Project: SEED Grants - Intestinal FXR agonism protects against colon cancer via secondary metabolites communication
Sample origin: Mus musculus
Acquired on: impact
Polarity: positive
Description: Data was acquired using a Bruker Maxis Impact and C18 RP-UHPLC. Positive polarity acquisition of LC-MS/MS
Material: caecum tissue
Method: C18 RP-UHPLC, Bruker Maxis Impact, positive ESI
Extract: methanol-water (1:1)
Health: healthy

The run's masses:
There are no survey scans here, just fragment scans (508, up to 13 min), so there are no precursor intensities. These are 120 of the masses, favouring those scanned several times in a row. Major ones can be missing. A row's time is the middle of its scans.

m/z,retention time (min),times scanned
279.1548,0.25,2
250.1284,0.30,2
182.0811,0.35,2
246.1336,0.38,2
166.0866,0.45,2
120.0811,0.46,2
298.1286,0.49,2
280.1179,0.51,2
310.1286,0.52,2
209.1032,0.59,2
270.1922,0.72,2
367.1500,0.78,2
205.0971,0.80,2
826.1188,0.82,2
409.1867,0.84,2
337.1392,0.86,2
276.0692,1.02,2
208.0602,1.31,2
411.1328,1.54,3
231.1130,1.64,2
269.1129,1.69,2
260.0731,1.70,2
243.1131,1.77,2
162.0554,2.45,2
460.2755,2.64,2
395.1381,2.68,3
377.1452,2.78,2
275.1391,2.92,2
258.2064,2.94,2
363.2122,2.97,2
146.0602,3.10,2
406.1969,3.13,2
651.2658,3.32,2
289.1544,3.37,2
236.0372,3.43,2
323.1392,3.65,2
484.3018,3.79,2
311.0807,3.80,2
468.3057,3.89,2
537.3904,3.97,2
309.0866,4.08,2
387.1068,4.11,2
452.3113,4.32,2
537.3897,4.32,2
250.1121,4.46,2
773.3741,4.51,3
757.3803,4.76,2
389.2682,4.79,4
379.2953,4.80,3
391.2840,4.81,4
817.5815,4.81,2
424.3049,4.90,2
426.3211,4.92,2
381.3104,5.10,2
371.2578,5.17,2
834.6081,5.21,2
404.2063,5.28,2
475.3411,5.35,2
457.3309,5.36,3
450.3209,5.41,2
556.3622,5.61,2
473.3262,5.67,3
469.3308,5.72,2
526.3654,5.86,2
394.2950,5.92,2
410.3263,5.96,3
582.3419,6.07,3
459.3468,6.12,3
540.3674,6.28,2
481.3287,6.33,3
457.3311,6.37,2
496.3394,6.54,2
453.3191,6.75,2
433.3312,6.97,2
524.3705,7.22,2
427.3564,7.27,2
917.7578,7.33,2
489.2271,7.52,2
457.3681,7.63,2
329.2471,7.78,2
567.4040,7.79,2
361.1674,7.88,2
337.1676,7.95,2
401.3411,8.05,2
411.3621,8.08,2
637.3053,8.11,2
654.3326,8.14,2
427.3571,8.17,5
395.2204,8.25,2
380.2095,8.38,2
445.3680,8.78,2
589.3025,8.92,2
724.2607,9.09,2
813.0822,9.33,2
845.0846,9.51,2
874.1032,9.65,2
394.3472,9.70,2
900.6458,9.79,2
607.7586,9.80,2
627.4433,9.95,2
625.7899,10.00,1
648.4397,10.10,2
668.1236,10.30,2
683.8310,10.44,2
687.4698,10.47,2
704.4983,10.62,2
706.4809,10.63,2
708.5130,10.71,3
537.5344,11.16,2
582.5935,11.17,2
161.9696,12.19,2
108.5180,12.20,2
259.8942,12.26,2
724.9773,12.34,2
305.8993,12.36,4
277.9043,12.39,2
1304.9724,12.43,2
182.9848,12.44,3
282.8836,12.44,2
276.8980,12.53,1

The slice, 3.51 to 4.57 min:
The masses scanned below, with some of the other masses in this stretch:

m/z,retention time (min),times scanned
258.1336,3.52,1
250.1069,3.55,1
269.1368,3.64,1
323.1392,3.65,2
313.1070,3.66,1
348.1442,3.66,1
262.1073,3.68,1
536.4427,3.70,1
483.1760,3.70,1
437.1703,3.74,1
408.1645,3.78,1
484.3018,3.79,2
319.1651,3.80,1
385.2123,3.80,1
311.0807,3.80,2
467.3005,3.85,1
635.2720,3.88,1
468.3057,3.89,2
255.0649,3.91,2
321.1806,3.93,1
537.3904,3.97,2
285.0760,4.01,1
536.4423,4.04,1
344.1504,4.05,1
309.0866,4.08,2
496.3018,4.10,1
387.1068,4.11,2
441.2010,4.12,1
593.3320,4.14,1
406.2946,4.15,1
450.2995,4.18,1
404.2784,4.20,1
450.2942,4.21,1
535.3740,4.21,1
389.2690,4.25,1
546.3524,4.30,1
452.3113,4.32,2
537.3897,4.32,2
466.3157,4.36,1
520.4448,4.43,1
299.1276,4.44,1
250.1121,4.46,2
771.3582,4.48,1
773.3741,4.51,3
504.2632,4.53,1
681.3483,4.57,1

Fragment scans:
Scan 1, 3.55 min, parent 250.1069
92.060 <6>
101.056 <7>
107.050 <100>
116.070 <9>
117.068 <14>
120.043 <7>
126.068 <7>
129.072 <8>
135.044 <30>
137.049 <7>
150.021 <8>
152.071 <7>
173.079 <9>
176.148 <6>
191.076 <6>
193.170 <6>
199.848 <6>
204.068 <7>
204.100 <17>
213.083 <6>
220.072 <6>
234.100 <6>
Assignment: Best ion formula, uncertain: C13H16NO4+.

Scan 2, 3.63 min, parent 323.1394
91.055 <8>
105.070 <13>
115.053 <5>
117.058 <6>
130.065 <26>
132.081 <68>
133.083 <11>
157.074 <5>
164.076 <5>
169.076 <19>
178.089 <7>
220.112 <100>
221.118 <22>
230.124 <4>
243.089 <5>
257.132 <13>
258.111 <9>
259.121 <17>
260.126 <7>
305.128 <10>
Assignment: Likely formula C19H18N2O3 ([M+H]+, ion C19H19N2O3+). Estimated probability 0.94.
Candidates for C19H18N2O3 [M+H]+, with the chance of each: O=C(CNC(Cc1ccccc1)C(=O)O)c1c[nH]c2ccccc12 (in silico), p=16%; something else, p=84%
Annotated peaks: m/z 305.128 C19H17N2O2+ (loss of H2O); m/z 259.121 C15H17NO3+•; m/z 220.112 C16H14N+; m/z 169.076 C11H9N2+; m/z 132.081 C9H10N+; m/z 130.065 C9H8N+; m/z 105.070 C8H9+; m/z 91.055 C7H7+

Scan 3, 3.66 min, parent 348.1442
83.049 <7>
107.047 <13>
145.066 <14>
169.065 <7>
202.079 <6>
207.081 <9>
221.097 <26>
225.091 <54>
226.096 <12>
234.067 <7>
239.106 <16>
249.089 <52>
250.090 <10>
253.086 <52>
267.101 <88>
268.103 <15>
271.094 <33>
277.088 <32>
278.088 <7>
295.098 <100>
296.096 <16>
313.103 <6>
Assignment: Likely formula C18H18O6 ([M+NH4]+, ion C18H22NO6+). Estimated probability 0.97.
Annotated peaks: m/z 295.098 C18H15O4+ (loss of 2 H2O + NH3); m/z 267.101 C17H15O3+; m/z 253.086 C16H13O3+; m/z 239.106 C16H15O2+; m/z 225.091 C15H13O2+; m/z 221.097 C16H13O+; m/z 207.081 C15H11O+; m/z 169.065 C12H9O+; m/z 145.066 C10H9O+; m/z 83.049 C5H7O+

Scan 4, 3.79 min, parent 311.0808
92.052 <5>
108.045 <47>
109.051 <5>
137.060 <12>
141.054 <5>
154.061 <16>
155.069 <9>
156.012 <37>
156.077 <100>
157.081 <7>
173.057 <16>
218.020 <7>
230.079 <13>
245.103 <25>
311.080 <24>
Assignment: [M+H]+ of C12H14N4O4S, probably Sulfadimethoxine, COc1cc(NS(=O)(=O)c2ccc(N)cc2)nc(OC)n1. Estimated probability 0.76. Likely class: Benzene and substituted derivatives.
Candidates for C12H14N4O4S [M+H]+, with the chance of each: Sulfadimethoxine, COc1cc(NS(=O)(=O)c2ccc(N)cc2)nc(OC)n1, p=76%; sulphamoprine, COc1cc(OC)nc(NS(=O)(=O)c2ccc(N)cc2)n1, p=9%; Sulfadoxine, COc1ncnc(NS(=O)(=O)c2ccc(N)cc2)c1OC, p=5%; something else, p=10%
Annotated peaks: m/z 311.080 C12H15N4O4S+ (precursor); m/z 245.103 C12H13N4O2+ (loss of H2O2S); m/z 230.079 C11H10N4O2+•; m/z 173.057 C6H9N2O4+; m/z 156.077 C6H10N3O2+; m/z 156.012 C6H6NO2S+; m/z 154.061 C6H8N3O2+; m/z 137.060 C8H9O2+; m/z 108.045 C6H6NO+; m/z 92.052 C3H10NS+

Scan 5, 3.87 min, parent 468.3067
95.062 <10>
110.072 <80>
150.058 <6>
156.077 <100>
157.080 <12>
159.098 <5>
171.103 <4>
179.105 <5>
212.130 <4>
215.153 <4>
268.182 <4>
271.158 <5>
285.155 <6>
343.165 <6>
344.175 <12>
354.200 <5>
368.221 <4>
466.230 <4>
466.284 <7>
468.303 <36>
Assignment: Best ion formula, uncertain: C24H42N3O6+. Estimated probability 0.77. Likely class: Carboxylic acids and derivatives.
Candidates for C24H41N3O6 [M+H]+, with the chance of each: CCCCCCCCC1OOC(CCCCCCCC(=O)NC(Cc2cnc[nH]2)C(=O)O)O1 (in silico), p=12%; something else, p=88%
Annotated peaks: m/z 468.303 C24H42N3O6+ (precursor); m/z 368.221 C23H30NO3+; m/z 171.103 C9H15O3+; m/z 156.077 C6H10N3O2+; m/z 110.072 C5H8N3+

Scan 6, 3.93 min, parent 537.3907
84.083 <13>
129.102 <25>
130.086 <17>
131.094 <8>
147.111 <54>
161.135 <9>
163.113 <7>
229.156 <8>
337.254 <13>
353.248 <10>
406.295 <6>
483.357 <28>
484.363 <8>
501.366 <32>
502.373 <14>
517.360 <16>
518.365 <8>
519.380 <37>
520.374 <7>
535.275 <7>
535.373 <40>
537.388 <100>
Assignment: Likely formula C30H52N2O6 ([M+H]+, ion C30H53N2O6+).

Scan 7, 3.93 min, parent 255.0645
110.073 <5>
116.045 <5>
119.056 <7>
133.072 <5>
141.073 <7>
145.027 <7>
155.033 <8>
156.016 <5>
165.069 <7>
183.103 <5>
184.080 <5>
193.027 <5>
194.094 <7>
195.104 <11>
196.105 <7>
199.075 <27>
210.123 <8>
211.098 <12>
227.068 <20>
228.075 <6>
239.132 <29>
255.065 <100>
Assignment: Composition C15H11O4+; not identified further. This scan alone may not settle the call.

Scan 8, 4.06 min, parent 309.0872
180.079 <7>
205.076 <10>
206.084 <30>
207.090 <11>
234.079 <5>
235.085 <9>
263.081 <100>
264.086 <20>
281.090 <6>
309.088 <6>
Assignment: [M+H]+ of C17H12N2O4, probably Flazin, O=C(O)c1cc2c([nH]c3ccccc32)c(-c2ccc(CO)o2)n1. Estimated probability 0.81. Likely class: Harmala alkaloids.
Candidates for C17H12N2O4 [M+H]+, with the chance of each: Flazin, O=C(O)c1cc2c([nH]c3ccccc32)c(-c2ccc(CO)o2)n1, p=81%; something else, p=19%
Annotated peaks: m/z 309.088 C17H13N2O4+ (precursor); m/z 263.081 C16H11N2O2+ (loss of CH2O2); m/z 206.084 C14H10N2+•; m/z 205.076 C14H9N2+

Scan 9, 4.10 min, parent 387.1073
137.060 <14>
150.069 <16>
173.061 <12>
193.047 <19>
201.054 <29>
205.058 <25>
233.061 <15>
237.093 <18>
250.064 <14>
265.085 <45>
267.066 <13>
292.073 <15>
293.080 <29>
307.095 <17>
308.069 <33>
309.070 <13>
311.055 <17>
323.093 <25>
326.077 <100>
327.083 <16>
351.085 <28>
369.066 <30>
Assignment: Best ion formula, uncertain: C20H19O8+. This scan alone may not settle the call.

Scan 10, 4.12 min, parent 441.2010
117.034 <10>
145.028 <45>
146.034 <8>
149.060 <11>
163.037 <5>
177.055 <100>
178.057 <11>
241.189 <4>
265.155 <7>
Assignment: [M+H]+ of C24H28N2O6, probably Diferuloyl putrescine, COc1cc(C=CC(=O)NCCCCNC(=O)C=Cc2ccc(O)c(OC)c2)ccc1O. Estimated probability 0.81. Likely class: Cinnamic acids and derivatives.
Candidates for C24H28N2O6 [M+H]+, with the chance of each: Diferuloyl putrescine, COc1cc(C=CC(=O)NCCCCNC(=O)C=Cc2ccc(O)c(OC)c2)ccc1O, p=81%; something else, p=19%
Annotated peaks: m/z 265.155 C14H21N2O3+; m/z 177.055 C10H9O3+ feruloyl acylium; m/z 149.060 C9H9O2+; m/z 145.028 C9H5O2+; m/z 117.034 C8H5O+

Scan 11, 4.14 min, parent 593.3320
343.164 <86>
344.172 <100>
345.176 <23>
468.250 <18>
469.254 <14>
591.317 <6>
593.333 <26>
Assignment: Likely formula C33H44N4O6 ([M+H]+, ion C33H45N4O6+).

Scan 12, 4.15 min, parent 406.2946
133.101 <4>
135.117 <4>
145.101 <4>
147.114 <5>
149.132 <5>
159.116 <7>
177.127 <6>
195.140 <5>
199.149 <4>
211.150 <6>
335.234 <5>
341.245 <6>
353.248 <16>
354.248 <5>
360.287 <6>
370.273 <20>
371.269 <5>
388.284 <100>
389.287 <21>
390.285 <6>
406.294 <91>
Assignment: Likely formula C24H39NO4 ([M+H]+, ion C24H40NO4+). Estimated probability 0.77. Likely class: Steroids and steroid derivatives.
Candidates for C24H39NO4 [M+H]+, with the chance of each: CC(CCC(=O)O)C1CCC2C3C(=NO)CC4CC(O)CCC4(C)C3CCC12C, p=13%; CC(CCC(=O)O)C1CCC2C3NC(=O)CC4CC(O)CCC4(C)C3CCC12C, p=10%; CC(CCC(=O)O)C1CCC2C3CCC4CC(O)CCC4(C)C3CC(=O)NC12C, p=6%; CC(CCC(=O)O)C1CCC2C3C(N)C(=O)C4CC(O)CCC4(C)C3CCC12C (in silico), p=6%; CC(CCC(=O)O)C1CCC2C1(C)CCC1C3(C)CCC(O)CC3CC(=O)C12N, p=4%; something else, p=61%
Annotated peaks: m/z 406.294 C24H40NO4+ (precursor); m/z 388.284 C24H38NO3+ (loss of H2O); m/z 370.273 C24H36NO2+ (loss of 2 H2O); m/z 353.248 C24H33O2+ (loss of 2 H2O + NH3); m/z 199.149 C15H19+; m/z 177.127 C12H17O+; m/z 159.116 C12H15+; m/z 149.132 C11H17+; m/z 145.101 C11H13+; m/z 135.117 C10H15+; m/z 133.101 C10H13+

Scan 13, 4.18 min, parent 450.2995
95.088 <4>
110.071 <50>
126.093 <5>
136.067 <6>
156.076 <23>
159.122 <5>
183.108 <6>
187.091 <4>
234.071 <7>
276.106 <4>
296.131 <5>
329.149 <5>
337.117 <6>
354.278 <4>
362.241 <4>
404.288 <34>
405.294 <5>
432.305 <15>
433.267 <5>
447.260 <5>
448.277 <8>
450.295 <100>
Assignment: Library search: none. No confident formula. Fragments with one fitting formula: 110.071 C5H8N3+. Often a marker: 110.071 (histidine immonium); isomers are possible.

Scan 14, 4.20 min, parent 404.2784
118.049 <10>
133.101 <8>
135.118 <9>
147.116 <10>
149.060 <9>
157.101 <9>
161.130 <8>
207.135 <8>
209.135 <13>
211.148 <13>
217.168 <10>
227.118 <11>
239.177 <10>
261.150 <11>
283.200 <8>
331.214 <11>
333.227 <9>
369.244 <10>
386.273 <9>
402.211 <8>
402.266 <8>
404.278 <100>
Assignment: Best ion formula, uncertain: C24H38NO4+. This scan alone may not settle the call.

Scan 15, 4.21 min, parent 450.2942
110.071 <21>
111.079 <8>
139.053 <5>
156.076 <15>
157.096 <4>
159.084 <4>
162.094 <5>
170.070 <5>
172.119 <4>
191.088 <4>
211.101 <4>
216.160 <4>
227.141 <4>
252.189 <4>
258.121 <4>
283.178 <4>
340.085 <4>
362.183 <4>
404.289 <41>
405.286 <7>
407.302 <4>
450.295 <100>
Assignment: Composition C24H40N3O5+; not identified further. This scan alone may not settle the call.

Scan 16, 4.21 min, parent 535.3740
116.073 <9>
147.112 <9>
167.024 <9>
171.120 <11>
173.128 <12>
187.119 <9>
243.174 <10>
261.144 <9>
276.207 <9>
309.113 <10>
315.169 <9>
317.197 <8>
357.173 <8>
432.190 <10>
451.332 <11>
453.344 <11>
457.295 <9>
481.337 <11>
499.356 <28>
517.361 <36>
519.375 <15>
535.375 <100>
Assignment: Best ion formula, uncertain: C30H51N2O6+.

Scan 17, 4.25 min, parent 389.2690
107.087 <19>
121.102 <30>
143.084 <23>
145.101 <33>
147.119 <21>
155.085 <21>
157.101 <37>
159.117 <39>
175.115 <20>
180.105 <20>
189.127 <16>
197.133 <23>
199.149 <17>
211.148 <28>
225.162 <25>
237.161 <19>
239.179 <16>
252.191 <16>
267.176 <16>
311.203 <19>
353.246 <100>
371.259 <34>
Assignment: Composition C24H37O4+; not identified further.

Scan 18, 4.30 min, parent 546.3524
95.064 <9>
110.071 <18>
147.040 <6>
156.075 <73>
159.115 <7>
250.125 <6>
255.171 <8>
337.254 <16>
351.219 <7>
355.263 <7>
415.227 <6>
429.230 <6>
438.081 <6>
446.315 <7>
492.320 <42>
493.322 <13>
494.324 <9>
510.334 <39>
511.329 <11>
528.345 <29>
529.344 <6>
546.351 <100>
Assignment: Composition C30H48N3O6+; not identified further. Estimated probability 1.00. Likely class: Steroids and steroid derivatives.
Annotated peaks: m/z 546.351 C30H48N3O6+ (precursor); m/z 528.345 C30H46N3O5+ (loss of H2O); m/z 510.334 C30H44N3O4+ (loss of 2 H2O); m/z 492.320 C27H44N2O6+•; m/z 446.315 C29H40N3O+; m/z 355.263 C24H35O2+; m/z 337.254 C24H33O+; m/z 255.171 C13H23N2O3+; m/z 147.040 C4H7N2O4+; m/z 110.071 C5H8N3+

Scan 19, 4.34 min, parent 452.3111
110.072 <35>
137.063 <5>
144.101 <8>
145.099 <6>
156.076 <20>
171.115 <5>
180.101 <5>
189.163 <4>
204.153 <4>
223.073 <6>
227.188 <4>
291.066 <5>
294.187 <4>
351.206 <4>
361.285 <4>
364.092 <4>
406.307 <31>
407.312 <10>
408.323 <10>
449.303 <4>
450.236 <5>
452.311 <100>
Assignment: Likely formula C24H41N3O5 ([M+H]+, ion C24H42N3O5+). Estimated probability 0.77.
Candidates for C24H41N3O5 [M+H]+, with the chance of each: O=C(O)CCCCCCCCCCCCCCCCC(=O)NC(Cc1cnc[nH]1)C(=O)O (in silico), p=12%; something else, p=88%
Annotated peaks: m/z 452.311 C24H42N3O5+ (precursor); m/z 408.323 C23H42N3O3+ (loss of CO2); m/z 406.307 C23H40N3O3+ (loss of CH2O2); m/z 361.285 C22H37N2O2+ (loss of C2H5NO3); m/z 189.163 C14H21+; m/z 180.101 C10H14NO2+; m/z 144.101 C7H14NO2+; m/z 110.072 C5H8N3+

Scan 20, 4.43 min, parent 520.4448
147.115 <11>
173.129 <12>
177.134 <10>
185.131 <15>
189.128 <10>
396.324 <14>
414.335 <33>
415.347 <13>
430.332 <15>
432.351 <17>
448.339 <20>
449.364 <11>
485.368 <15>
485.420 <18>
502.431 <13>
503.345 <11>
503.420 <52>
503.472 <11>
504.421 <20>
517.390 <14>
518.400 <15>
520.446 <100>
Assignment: Best ion formula, uncertain: C31H58N3O3+. This scan alone may not settle the call.

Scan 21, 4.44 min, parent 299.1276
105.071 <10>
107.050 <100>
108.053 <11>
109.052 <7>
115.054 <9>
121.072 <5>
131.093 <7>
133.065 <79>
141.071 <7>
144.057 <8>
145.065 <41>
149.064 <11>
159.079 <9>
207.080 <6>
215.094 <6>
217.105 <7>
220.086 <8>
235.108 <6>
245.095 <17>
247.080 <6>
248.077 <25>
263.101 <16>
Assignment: Composition C18H19O4+; not identified further. This scan alone may not settle the call. Estimated probability 0.98.
Candidates for C18H18O4 [M+H]+, with the chance of each: Enterolactone, O=C1OCC(Cc2cccc(O)c2)C1Cc1cccc(O)c1, p=25%; 3,4-bis[(4-hydroxyphenyl)methyl]oxolan-2-one, O=C1OCC(Cc2ccc(O)cc2)C1Cc1ccc(O)cc1, p=6%; something else, p=69%
Annotated peaks: m/z 207.080 C15H11O+ (loss of C3H8O3); m/z 145.065 C10H9O+; m/z 141.071 C11H9+; m/z 133.065 C9H9O+; m/z 115.054 C9H7+; m/z 107.050 C7H7O+

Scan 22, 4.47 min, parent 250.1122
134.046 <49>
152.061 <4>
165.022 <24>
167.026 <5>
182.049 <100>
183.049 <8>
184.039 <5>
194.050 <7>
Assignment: Best ion formula, uncertain: C11H16N5S+. This scan alone may not settle the call. Estimated probability 0.70.
Candidates for C11H15N5S [M+H]+, with the chance of each: N-(3-methylbut-2-enyl)-2-methylsulfanyl-7H-purin-6-amine, CSc1nc(NCC=C(C)C)c2[nH]cnc2n1, p=26%; something else, p=74%
Annotated peaks: m/z 194.050 C7H8N5S+ (loss of C4H8); m/z 182.049 C6H8N5S+ (loss of C5H8); m/z 134.046 C5H4N5+

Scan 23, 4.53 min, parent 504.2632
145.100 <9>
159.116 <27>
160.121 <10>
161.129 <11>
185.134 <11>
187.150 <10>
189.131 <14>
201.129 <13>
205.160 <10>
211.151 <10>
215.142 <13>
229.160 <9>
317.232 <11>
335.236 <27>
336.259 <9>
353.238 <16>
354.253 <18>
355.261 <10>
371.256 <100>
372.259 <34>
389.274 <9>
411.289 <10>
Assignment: Composition C24H42NO8S+; not identified further. This scan alone may not settle the call.

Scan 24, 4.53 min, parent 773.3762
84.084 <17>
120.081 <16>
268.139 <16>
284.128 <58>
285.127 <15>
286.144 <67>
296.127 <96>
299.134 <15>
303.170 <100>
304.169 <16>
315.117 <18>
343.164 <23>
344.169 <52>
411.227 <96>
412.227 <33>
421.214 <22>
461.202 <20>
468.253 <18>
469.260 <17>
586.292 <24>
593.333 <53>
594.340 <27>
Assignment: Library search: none. No confident formula. Fragments with one fitting formula: 120.081 C8H10N+. Often a marker: 120.081 (phenylalanine immonium); isomers are possible.

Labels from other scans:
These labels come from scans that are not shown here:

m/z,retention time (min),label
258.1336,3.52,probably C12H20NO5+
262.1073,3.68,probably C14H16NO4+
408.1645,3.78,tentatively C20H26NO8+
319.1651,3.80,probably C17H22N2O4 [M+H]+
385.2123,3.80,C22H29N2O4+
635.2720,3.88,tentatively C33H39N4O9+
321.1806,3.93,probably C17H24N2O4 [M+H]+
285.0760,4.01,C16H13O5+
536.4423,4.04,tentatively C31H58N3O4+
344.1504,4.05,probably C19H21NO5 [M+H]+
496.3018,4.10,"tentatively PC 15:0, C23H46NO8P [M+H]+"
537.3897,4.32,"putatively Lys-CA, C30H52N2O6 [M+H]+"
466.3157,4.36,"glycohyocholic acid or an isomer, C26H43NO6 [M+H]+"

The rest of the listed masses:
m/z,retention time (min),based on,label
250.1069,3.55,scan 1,tentatively C13H16NO4+
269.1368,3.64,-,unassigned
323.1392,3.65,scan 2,probably C19H18N2O3 [M+H]+
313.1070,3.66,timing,probably [M+H-H2O]+ of the molecule that gives 348.1442 (C18H18O6)
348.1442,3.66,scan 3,probably C18H18O6 [M+NH4]+
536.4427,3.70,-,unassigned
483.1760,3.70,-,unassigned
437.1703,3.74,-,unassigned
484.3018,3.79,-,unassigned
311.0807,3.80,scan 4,"likely Sulfadimethoxine, C12H14N4O4S [M+H]+, often an added standard"
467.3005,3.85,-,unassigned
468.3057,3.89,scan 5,tentatively C24H42N3O6+
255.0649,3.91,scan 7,probably C15H11O4+
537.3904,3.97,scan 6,probably C30H52N2O6 [M+H]+
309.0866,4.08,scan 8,"likely Flazin, C17H12N2O4 [M+H]+"
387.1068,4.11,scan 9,tentatively C20H19O8+
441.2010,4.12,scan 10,"likely Diferuloyl putrescine, C24H28N2O6 [M+H]+"
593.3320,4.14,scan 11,probably C33H44N4O6 [M+H]+
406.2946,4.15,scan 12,probably C24H39NO4 [M+H]+
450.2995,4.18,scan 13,unassigned
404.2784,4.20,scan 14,tentatively C24H38NO4+
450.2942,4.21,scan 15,probably C24H40N3O5+
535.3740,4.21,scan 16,tentatively C30H51N2O6+
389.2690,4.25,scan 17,probably C24H37O4+
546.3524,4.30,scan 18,C30H48N3O6+
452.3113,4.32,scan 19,probably C24H41N3O5 [M+H]+
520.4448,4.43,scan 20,tentatively C31H58N3O3+
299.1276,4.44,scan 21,probably C18H19O4+
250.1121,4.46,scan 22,tentatively C11H16N5S+
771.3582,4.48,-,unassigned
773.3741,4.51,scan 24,unassigned
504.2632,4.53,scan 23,probably C24H42NO8S+
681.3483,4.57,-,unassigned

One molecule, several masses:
- At 3.66 min, 2 masses probably come from one molecule, C18H18O6: 348.1442 [M+NH4]+ and 313.1070 [M+H-H2O]+.